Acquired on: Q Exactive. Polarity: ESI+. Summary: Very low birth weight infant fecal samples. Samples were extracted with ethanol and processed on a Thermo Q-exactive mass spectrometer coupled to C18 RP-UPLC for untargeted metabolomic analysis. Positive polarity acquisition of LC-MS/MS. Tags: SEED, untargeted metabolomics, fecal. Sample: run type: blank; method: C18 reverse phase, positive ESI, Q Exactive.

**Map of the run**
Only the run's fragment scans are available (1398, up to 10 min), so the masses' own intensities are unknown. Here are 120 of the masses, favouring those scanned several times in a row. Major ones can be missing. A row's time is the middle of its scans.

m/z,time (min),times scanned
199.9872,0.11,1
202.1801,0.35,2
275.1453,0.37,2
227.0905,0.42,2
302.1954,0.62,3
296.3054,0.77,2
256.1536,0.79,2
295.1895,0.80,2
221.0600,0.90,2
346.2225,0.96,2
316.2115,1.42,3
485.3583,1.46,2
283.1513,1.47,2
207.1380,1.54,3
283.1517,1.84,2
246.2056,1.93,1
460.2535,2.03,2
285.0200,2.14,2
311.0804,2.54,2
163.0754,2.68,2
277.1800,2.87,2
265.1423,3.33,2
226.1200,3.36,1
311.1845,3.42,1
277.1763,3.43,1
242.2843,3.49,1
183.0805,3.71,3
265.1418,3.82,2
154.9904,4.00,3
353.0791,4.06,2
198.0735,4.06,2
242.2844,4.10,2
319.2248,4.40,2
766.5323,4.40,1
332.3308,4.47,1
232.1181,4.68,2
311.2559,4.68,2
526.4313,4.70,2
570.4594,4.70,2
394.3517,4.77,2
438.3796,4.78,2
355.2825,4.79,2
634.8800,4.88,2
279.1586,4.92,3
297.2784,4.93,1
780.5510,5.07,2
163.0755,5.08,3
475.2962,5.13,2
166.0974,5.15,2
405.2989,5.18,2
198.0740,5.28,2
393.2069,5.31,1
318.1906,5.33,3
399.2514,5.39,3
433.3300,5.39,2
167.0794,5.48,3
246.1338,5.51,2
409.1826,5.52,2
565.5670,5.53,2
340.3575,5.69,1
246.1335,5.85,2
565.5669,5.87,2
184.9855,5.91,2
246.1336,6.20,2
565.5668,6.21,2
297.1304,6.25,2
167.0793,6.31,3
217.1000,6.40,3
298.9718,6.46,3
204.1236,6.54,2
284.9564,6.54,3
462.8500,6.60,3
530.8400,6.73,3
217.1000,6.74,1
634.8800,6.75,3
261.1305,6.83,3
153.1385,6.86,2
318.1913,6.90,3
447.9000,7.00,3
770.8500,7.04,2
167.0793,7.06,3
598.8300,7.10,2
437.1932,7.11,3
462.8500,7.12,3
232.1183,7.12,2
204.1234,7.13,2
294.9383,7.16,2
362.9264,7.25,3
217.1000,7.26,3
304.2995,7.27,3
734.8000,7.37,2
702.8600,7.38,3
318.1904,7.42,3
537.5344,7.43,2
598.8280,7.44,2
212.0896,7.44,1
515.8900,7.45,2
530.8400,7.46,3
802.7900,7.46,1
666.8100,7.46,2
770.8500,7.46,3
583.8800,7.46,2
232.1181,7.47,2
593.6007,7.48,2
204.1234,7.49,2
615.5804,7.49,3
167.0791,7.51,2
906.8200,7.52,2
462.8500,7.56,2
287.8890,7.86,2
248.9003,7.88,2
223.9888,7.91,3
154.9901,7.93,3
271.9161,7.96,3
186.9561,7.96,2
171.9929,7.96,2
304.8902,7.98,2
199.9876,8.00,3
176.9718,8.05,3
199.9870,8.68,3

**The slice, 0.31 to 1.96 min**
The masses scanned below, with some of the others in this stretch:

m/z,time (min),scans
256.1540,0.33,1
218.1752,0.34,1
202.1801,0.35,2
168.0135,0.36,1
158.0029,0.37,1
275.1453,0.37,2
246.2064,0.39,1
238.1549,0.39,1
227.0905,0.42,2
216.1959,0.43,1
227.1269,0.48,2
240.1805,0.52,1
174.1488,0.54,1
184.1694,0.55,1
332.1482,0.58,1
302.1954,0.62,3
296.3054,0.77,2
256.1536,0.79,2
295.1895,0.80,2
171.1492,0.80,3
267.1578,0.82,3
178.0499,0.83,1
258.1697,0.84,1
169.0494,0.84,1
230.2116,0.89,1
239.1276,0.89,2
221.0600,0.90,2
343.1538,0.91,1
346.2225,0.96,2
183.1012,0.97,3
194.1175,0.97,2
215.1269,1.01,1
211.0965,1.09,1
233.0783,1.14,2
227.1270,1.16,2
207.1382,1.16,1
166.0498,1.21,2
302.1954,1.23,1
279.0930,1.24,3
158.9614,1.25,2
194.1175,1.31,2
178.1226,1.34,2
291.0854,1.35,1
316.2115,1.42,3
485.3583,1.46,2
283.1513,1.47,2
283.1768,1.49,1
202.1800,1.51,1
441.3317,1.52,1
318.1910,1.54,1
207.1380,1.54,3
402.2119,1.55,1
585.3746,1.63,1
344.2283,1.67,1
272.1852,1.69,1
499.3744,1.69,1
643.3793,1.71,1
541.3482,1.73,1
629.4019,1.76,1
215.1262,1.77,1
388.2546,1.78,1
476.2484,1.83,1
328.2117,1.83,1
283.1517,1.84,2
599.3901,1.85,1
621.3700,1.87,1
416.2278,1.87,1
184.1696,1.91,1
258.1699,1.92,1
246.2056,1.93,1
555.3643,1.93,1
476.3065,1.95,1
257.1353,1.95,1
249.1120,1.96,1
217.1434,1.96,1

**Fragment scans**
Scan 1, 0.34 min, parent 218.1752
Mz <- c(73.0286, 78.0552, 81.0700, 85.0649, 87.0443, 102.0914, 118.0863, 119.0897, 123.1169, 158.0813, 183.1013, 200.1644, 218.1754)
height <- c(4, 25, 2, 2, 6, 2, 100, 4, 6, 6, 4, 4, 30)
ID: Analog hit: 1,2,2,6,6-Pentamethylpiperidin-4-ol | CN1C(C)(C)CC(O)CC1(C)C | [M+H]+ | delta +46.0055 | +CH2O2. Ion C11H24NO3+, neutral C11H23NO3. The formula is firmer than the structure.
Peak assignments: 218.1754 = C11H24NO3+ (precursor); 123.1169 = C9H15+; 118.0863 = C5H12NO2+; 87.0443 = C4H7O2+; 85.0649 = C5H9O+; 81.0700 = C6H9+

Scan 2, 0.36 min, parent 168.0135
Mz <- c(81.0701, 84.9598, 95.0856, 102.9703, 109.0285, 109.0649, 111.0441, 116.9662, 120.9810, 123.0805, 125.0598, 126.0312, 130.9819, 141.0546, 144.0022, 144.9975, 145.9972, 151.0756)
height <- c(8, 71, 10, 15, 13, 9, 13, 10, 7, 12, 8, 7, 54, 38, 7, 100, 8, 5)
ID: No confident match or formula.

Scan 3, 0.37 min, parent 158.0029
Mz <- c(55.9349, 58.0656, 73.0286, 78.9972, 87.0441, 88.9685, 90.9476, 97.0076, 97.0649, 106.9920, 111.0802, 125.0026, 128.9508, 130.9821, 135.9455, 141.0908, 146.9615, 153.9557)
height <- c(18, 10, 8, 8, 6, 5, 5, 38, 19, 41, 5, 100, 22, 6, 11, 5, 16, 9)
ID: Unknown.

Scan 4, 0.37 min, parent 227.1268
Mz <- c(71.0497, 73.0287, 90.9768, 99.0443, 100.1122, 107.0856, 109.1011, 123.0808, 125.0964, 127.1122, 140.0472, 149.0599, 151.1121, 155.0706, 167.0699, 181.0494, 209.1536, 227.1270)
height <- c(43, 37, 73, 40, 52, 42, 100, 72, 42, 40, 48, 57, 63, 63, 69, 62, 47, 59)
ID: Ion formula probably C12H19O4+. This scan alone may not settle the call. Estimated probability 0.80.
Ranked candidates for C12H18O4 [M+H]+: O=C1CCC(=O)OCC2CCCCC2CO1: 10%; CC(=O)OC(CC1C(C=O)C1(C)C)C(C)=O: 4%; something else: 86%
Peak assignments: 227.1270 = C12H19O4+ (precursor); 167.0699 = C9H11O3+ loss of C3H8O; 155.0706 = C8H11O3+ loss of C4H8O; 151.1121 = C10H15O+ loss of C2H4O3; 149.0599 = C9H9O2+; 140.0472 = C7H8O3+•; 127.1122 = C8H15O+; 125.0964 = C8H13O+; 123.0808 = C8H11O+; 109.1011 = C8H13+; 107.0856 = C8H11+; 99.0443 = C5H7O2+; 73.0287 = C3H5O2+; 71.0497 = C4H7O+

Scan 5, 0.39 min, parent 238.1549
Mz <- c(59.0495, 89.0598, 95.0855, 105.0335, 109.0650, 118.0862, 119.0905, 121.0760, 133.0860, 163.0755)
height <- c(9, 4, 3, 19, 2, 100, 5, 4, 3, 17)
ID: Ion formula probably C12H20N3O2+. Estimated probability 0.64.
Peak assignments: 163.0755 = C10H11O2+ loss of C2H9N3; 118.0862 = C5H12NO2+; 105.0335 = C7H5O+; 59.0495 = C3H7O+

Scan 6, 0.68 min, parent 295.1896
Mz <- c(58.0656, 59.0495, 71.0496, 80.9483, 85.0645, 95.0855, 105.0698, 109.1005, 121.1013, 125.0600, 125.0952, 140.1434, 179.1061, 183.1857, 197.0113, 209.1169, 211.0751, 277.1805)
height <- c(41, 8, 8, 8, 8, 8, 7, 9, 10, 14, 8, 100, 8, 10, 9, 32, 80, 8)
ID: Ion formula probably C17H27O4+. The call may need more than this one scan. Much of the strong signal is not assigned to this ion.

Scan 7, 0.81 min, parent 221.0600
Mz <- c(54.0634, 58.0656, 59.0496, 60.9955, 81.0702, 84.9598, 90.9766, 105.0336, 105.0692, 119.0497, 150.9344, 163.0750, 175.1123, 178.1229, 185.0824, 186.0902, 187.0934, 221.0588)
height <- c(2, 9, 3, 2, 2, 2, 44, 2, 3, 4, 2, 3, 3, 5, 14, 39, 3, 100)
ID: Ion formula C10H10ClN4+; adduct and structure open. This scan alone may not settle the call.

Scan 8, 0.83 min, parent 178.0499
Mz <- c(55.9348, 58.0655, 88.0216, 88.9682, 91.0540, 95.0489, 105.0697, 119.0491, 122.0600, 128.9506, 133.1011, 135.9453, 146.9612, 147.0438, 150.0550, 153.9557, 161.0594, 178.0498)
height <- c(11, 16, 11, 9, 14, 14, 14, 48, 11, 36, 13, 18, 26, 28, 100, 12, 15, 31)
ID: Ion formula probably C9H8NO3+.

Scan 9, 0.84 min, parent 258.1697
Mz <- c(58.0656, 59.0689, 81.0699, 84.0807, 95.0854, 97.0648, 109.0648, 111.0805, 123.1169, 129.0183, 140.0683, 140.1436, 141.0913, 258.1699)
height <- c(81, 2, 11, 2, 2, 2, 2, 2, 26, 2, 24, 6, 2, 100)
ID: C13H24NO4+; most likely C13H23NO4 as [M+H]+. No structure assigned. Estimated probability 0.87.
Ranked candidates for C13H23NO4 [M+H]+: 4-oxo-4-(2,2,6,6-tetramethylpiperidin-4-yl)oxybutanoic acid, CC1(C)CC(OC(=O)CCC(=O)O)CC(C)(C)N1: 45%; COC(=O)CC(=O)OC1CC(C)(C)NC(C)(C)C1: 8%; something else: 47%
Peak assignments: 258.1699 = C13H24NO4+ (precursor); 140.1436 = C9H18N+; 123.1169 = C9H15+; 81.0699 = C6H9+; 58.0656 = C3H8N+

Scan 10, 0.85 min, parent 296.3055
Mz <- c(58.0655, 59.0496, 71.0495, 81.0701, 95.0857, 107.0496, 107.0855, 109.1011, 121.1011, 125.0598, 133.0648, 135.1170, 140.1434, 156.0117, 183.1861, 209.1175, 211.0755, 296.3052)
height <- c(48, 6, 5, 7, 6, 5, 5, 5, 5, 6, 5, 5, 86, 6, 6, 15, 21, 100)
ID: Tentative formulas, best first: C18H38N3+ 0.10. By mass alone: 140.1434 C9H18N+, 109.1011 C8H13+, 95.0857 C7H11+, 81.0701 C6H9+, 71.0495 C4H7O+, 59.0496 C3H7O+, 58.0655 C3H8N+.

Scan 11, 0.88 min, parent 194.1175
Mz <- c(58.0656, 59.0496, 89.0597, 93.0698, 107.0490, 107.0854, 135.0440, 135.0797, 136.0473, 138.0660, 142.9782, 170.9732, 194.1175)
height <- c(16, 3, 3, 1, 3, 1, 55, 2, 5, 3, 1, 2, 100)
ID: Tentatively (4-carboxyphenyl)methyl-trimethylazanium, C[N+](C)(C)Cc1ccc(C(=O)O)cc1 or a related isomer (C11H16NO2, [M]+). Estimated probability 0.52.
Ranked candidates for C11H16NO2 [M]+: (4-carboxyphenyl)methyl-trimethylazanium, C[N+](C)(C)Cc1ccc(C(=O)O)cc1: 39%; (3-carboxyphenyl)methyl-trimethylazanium, C[N+](C)(C)Cc1cccc(C(=O)O)c1: 6%; something else: 55%
Peak assignments: 194.1175 = C11H16NO2+ (precursor); 135.0440 = C8H7O2+ loss of C3H9N; 107.0490 = C7H7O+ loss of C4H9NO; 59.0496 = C3H7O+; 58.0656 = C3H8N+

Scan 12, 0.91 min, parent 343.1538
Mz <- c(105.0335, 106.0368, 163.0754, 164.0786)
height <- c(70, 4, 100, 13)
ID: Tentatively Di(propylene glycol) dibenzoate, CC(COCC(C)OC(=O)c1ccccc1)OC(=O)c1ccccc1 (C20H22O5, [M+H]+). Estimated probability 0.61.
Ranked candidates for C20H22O5 [M+H]+: Di(propylene glycol) dibenzoate, CC(COCC(C)OC(=O)c1ccccc1)OC(=O)c1ccccc1: 61%; 2-(2-benzoyloxypropoxy)propyl benzoate, CC(COC(=O)c1ccccc1)OCC(C)OC(=O)c1ccccc1: 11%; 3-(3-benzoyloxypropoxy)propyl benzoate, O=C(OCCCOCCCOC(=O)c1ccccc1)c1ccccc1: 10%; 2-(1-benzoyloxypropan-2-yloxy)propyl benzoate, CC(COC(=O)c1ccccc1)OC(C)COC(=O)c1ccccc1: 9%; something else: 9%
Peak assignments: 163.0754 = C10H11O2+; 105.0335 = C7H5O+

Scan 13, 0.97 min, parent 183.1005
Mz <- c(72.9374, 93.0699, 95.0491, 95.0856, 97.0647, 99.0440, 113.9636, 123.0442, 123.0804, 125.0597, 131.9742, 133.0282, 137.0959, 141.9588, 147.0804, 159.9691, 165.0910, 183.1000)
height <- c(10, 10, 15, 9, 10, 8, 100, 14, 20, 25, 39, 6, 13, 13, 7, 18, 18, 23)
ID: Mass differences fit H2O to 165.0910, CH2O2 to 137.0959, C2H4O2 to 123.0804. By mass alone: 95.0856 C7H11+, 93.0699 C7H9+.

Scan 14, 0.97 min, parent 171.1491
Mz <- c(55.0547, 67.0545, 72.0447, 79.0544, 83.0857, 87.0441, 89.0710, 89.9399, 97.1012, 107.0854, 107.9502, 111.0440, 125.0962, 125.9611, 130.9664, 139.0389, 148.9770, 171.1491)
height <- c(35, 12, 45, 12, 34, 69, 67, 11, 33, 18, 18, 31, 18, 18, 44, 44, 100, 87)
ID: C9H19N2O+; most likely C9H18N2O as [M+H]+. No structure assigned.

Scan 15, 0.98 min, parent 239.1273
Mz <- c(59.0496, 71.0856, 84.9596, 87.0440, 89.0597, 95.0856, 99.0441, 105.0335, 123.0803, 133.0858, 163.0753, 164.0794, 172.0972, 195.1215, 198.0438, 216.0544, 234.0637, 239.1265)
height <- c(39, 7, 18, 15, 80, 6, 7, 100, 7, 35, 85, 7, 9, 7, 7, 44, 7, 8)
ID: C13H19O4+; most likely C13H18O4 as [M+H]+. No structure assigned. This scan alone may not settle the call. Estimated probability 0.86.
Peak assignments: 239.1265 = C13H19O4+ (precursor); 163.0753 = C10H11O2+ loss of C3H8O2; 133.0858 = C6H13O3+; 123.0803 = C8H11O+; 105.0335 = C7H5O+; 99.0441 = C5H7O2+; 95.0856 = C7H11+; 89.0597 = C4H9O2+; 87.0440 = C4H7O2+; 71.0856 = C5H11+; 59.0496 = C3H7O+

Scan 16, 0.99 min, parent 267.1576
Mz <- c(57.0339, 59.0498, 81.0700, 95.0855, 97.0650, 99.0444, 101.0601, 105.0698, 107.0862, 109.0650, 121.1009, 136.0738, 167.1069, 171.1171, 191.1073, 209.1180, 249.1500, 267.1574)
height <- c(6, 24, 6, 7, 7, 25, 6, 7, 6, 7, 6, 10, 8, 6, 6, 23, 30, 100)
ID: Ion formula probably C15H23O4+. Estimated probability 0.60.
Peak assignments: 267.1574 = C15H23O4+ (precursor); 249.1500 = C15H21O3+ loss of H2O; 209.1180 = C12H17O3+ loss of C3H6O; 191.1073 = C12H15O2+ loss of C3H8O2; 171.1171 = C13H15+; 167.1069 = C10H15O2+; 121.1009 = C9H13+; 109.0650 = C7H9O+; 107.0862 = C8H11+; 105.0698 = C8H9+; 101.0601 = C5H9O2+; 99.0444 = C5H7O2+; 97.0650 = C6H9O+; 95.0855 = C7H11+; 81.0700 = C6H9+; 59.0498 = C3H7O+; 57.0339 = C3H5O+

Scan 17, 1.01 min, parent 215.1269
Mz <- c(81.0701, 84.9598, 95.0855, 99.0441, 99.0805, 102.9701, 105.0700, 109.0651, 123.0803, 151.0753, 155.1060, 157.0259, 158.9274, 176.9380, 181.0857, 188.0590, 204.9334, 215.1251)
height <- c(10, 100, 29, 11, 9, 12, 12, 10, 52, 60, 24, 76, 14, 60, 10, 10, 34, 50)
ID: Mass differences fit C2H4O2 to 155.1060. By mass alone: 95.0855 C7H11+, 81.0701 C6H9+.

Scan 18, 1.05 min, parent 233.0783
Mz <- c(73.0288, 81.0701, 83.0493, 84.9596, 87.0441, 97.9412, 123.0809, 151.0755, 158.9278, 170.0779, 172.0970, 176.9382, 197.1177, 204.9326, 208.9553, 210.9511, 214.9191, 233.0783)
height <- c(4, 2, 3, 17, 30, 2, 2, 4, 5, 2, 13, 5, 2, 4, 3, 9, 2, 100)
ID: Ion formula probably C11H14NaO4+. This scan alone may not settle the call.

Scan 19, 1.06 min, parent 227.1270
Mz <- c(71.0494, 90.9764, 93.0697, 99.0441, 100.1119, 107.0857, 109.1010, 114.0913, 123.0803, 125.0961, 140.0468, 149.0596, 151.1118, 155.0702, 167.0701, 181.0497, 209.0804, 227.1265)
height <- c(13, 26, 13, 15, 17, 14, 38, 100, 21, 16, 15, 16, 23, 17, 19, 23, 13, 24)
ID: Ion formula probably C12H19O4+. This scan alone may not settle the call. Estimated probability 0.80.
Peak assignments: 227.1265 = C12H19O4+ (precursor); 167.0701 = C9H11O3+ loss of C3H8O; 155.0702 = C8H11O3+ loss of C4H8O; 151.1118 = C10H15O+ loss of C2H4O3; 149.0596 = C9H9O2+; 140.0468 = C7H8O3+•; 125.0961 = C8H13O+; 123.0803 = C8H11O+; 109.1010 = C8H13+; 107.0857 = C8H11+; 99.0441 = C5H7O2+; 93.0697 = C7H9+; 71.0494 = C4H7O+

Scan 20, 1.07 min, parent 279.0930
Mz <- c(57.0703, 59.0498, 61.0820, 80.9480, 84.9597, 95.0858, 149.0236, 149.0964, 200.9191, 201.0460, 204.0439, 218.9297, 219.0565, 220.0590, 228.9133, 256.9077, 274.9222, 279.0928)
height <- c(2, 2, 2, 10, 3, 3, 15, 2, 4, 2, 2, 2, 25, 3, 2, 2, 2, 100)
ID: Ion formula C18H16OP+; adduct and structure open. This scan alone may not settle the call.

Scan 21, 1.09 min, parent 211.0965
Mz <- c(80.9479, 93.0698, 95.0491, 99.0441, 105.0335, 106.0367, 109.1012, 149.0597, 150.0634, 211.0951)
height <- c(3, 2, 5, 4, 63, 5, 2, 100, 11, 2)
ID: Tentatively 2-(2-Hydroxyethoxy)ethyl benzoate, O=C(OCCOCCO)c1ccccc1 or a related isomer (C11H14O4, [M+H]+). Estimated probability 0.52.
Ranked candidates for C11H14O4 [M+H]+: 2-(2-Hydroxyethoxy)ethyl benzoate, O=C(OCCOCCO)c1ccccc1: 44%; something else: 56%
Peak assignments: 211.0951 = C11H15O4+ (precursor); 149.0597 = C9H9O2+ loss of C2H6O2; 105.0335 = C7H5O+; 99.0441 = C5H7O2+; 95.0491 = C6H7O+

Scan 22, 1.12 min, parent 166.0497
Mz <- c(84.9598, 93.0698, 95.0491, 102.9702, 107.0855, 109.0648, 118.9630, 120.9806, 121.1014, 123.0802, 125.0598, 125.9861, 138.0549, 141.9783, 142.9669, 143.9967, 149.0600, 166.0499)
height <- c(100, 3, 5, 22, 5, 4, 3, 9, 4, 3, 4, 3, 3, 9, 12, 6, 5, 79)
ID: Ion formula probably C8H8NO3+. The call may need more than this one scan. Much of the strong signal is not assigned to this ion.

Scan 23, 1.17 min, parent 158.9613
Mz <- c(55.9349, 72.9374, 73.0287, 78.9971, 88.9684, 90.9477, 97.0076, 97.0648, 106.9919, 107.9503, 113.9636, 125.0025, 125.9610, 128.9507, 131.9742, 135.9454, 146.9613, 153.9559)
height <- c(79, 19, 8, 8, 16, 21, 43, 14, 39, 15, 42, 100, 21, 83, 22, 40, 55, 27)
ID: Likely salt cluster ion. Estimated probability 0.80.

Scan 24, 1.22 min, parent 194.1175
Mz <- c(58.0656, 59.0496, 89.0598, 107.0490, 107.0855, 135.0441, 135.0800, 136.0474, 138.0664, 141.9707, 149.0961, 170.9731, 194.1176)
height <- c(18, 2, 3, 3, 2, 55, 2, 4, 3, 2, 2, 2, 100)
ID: Tentatively (4-carboxyphenyl)methyl-trimethylazanium, C[N+](C)(C)Cc1ccc(C(=O)O)cc1 or a related isomer (C11H16NO2, [M]+). Estimated probability 0.52.
Ranked candidates for C11H16NO2 [M]+: (4-carboxyphenyl)methyl-trimethylazanium, C[N+](C)(C)Cc1ccc(C(=O)O)cc1: 39%; (3-carboxyphenyl)methyl-trimethylazanium, C[N+](C)(C)Cc1cccc(C(=O)O)c1: 6%; something else: 55%
Peak assignments: 194.1176 = C11H16NO2+ (precursor); 135.0800 = C9H11O+ loss of C2H5NO; 135.0441 = C8H7O2+ loss of C3H9N; 107.0490 = C7H7O+ loss of C4H9NO; 59.0496 = C3H7O+; 58.0656 = C3H8N+

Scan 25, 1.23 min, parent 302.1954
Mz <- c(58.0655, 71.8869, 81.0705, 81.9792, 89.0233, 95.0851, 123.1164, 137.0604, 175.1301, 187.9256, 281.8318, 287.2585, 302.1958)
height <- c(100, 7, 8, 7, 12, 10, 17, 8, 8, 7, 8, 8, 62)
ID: C15H28NO5+; most likely C15H27NO5 as [M+H]+. No structure assigned. This scan alone may not settle the call. Estimated probability 0.90.
Ranked candidates for C15H27NO5 [M+H]+: CC1(C)CC(OC(=O)CCC(=O)OCCO)CC(C)(C)N1: 41%; something else: 59%
Peak assignments: 302.1958 = C15H28NO5+ (precursor); 137.0604 = C8H9O2+; 123.1164 = C9H15+; 95.0851 = C7H11+; 89.0233 = C3H5O3+; 81.0705 = C6H9+; 58.0655 = C3H8N+

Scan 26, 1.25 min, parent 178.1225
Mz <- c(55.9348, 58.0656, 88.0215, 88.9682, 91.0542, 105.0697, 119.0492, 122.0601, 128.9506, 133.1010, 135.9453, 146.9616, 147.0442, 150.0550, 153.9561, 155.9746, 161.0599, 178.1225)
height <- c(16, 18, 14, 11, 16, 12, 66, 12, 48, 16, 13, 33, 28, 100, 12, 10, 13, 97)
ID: C11H16NO+; most likely C11H15NO as [M+H]+. No structure assigned. Much of the strong signal is not assigned to this ion.

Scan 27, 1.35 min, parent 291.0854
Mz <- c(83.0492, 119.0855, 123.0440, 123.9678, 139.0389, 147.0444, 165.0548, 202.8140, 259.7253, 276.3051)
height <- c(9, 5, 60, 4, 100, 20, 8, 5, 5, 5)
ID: Likely epicatechin, Oc1cc(O)c2c(c1)OC(c1ccc(O)c(O)c1)C(O)C2 (C15H14O6, [M+H]+). Estimated probability 0.82.
Ranked candidates for C15H14O6 [M+H]+: epicatechin, Oc1cc(O)c2c(c1)OC(c1ccc(O)c(O)c1)C(O)C2: 82%; something else: 18%
Peak assignments: 165.0548 = C9H9O3+; 147.0444 = C9H7O2+; 139.0389 = C7H7O3+; 123.0440 = C7H7O2+; 119.0855 = C9H11+; 83.0492 = C5H7O+

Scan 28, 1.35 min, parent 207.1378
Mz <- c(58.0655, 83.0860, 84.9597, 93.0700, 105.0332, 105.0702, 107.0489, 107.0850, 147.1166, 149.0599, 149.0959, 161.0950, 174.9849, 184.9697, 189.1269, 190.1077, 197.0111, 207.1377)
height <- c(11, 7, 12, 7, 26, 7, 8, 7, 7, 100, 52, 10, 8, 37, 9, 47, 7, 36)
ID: C13H19O2+; most likely C13H18O2 as [M+H]+. No structure assigned. Estimated probability 0.84.
Peak assignments: 207.1377 = C13H19O2+ (precursor); 189.1269 = C13H17O+ loss of H2O; 161.0950 = C11H13O+ loss of C2H6O; 149.0959 = C10H13O+ loss of C3H6O; 149.0599 = C9H9O2+ loss of C4H10; 147.1166 = C11H15+ loss of C2H4O2; 107.0850 = C8H11+; 107.0489 = C7H7O+; 105.0702 = C8H9+; 105.0332 = C7H5O+; 93.0700 = C7H9+; 83.0860 = C6H11+

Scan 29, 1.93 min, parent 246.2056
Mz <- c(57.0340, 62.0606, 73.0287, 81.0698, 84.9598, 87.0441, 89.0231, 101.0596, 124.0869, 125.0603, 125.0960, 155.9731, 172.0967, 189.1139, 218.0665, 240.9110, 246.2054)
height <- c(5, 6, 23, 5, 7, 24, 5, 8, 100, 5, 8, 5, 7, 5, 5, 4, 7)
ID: Ion formula C13H28NO3+; adduct and structure open. This scan alone may not settle the call.

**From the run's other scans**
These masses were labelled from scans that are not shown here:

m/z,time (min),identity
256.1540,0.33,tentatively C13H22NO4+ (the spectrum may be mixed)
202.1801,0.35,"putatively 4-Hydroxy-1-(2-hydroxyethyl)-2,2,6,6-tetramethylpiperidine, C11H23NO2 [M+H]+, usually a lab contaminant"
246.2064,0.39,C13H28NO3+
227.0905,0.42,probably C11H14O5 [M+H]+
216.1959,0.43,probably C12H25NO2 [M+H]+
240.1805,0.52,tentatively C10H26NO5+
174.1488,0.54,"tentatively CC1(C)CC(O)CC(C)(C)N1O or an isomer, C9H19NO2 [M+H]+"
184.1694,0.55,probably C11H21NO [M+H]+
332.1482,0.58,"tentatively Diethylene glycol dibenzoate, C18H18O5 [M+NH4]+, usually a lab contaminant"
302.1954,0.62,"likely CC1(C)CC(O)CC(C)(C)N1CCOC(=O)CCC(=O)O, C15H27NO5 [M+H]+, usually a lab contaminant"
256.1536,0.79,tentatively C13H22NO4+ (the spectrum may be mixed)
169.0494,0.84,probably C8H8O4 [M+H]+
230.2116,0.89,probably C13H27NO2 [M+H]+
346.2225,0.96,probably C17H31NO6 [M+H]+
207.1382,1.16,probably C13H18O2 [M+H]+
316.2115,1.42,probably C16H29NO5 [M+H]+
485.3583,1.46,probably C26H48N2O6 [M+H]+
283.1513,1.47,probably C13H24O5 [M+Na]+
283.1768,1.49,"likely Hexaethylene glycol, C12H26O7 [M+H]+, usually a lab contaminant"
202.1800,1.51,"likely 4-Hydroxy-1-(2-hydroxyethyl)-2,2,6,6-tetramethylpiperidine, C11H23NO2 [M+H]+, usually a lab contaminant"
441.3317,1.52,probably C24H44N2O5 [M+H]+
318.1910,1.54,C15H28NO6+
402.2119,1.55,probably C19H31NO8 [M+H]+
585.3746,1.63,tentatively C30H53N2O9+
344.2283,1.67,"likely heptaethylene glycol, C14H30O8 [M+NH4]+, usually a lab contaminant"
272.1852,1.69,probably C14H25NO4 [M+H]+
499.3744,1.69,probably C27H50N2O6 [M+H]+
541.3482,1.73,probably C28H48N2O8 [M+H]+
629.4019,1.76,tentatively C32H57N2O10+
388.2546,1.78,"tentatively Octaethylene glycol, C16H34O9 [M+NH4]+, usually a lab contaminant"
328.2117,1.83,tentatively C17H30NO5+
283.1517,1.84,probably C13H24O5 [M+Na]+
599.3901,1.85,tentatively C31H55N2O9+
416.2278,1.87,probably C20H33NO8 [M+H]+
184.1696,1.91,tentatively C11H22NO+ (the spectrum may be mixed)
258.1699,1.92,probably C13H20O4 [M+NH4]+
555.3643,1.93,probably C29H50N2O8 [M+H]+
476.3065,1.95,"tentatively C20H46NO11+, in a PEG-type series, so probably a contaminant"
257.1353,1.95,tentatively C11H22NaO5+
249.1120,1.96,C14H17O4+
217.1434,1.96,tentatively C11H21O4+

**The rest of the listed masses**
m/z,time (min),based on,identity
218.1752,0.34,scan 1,probably C11H23NO3 [M+H]+
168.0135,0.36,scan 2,unassigned
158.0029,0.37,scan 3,unassigned
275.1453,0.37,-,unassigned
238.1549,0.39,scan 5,tentatively C12H20N3O2+
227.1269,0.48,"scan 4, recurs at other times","tentatively C12H19O4+ (perhaps background, or a peak's tail)"
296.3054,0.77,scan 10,unassigned
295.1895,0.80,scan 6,tentatively C17H27O4+ (the spectrum may be mixed)
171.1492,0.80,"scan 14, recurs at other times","probably C9H18N2O [M+H]+ (perhaps background, or a peak's tail)"
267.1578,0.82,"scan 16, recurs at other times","tentatively C15H23O4+ (perhaps background, or a peak's tail)"
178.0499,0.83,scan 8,tentatively C9H8NO3+
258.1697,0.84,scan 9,probably C13H23NO4 [M+H]+
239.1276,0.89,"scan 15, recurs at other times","probably C13H18O4 [M+H]+ (perhaps background, or a peak's tail)"
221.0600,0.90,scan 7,probably C10H10ClN4+
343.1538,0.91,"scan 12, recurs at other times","tentatively Di(propylene glycol) dibenzoate, C20H22O5 [M+H]+, usually a lab contaminant (perhaps background, or a peak's tail)"
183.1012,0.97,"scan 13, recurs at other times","unassigned (perhaps background, or a peak's tail)"
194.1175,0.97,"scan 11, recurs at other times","tentatively (4-carboxyphenyl)methyl-trimethylazanium or an isomer, C11H16NO2 [M]+, usually a lab contaminant (perhaps background, or a peak's tail)"
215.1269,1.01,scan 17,unassigned
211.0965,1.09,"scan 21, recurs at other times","tentatively 2-(2-Hydroxyethoxy)ethyl benzoate or an isomer, C11H14O4 [M+H]+, usually a lab contaminant (perhaps background, or a peak's tail)"
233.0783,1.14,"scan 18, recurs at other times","tentatively C11H14NaO4+ (perhaps background, or a peak's tail)"
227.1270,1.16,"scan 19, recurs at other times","tentatively C12H19O4+ (perhaps background, or a peak's tail)"
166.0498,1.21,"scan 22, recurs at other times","tentatively C8H8NO3+ (the spectrum may be mixed) (perhaps background, or a peak's tail)"
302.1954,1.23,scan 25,probably C15H27NO5 [M+H]+
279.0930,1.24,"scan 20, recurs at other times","probably C18H16OP+ (perhaps background, or a peak's tail)"
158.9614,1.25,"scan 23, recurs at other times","probably a salt cluster ion (perhaps background, or a peak's tail)"
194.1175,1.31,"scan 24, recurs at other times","tentatively (4-carboxyphenyl)methyl-trimethylazanium or an isomer, C11H16NO2 [M]+, usually a lab contaminant (perhaps background, or a peak's tail)"
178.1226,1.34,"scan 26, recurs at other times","probably C11H15NO [M+H]+ (the spectrum may be mixed) (perhaps background, or a peak's tail)"
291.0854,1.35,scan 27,"likely epicatechin, C15H14O6 [M+H]+"
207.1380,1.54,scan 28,probably C13H18O2 [M+H]+
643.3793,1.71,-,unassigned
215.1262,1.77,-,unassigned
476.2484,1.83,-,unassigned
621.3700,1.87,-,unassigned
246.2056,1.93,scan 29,probably C13H28NO3+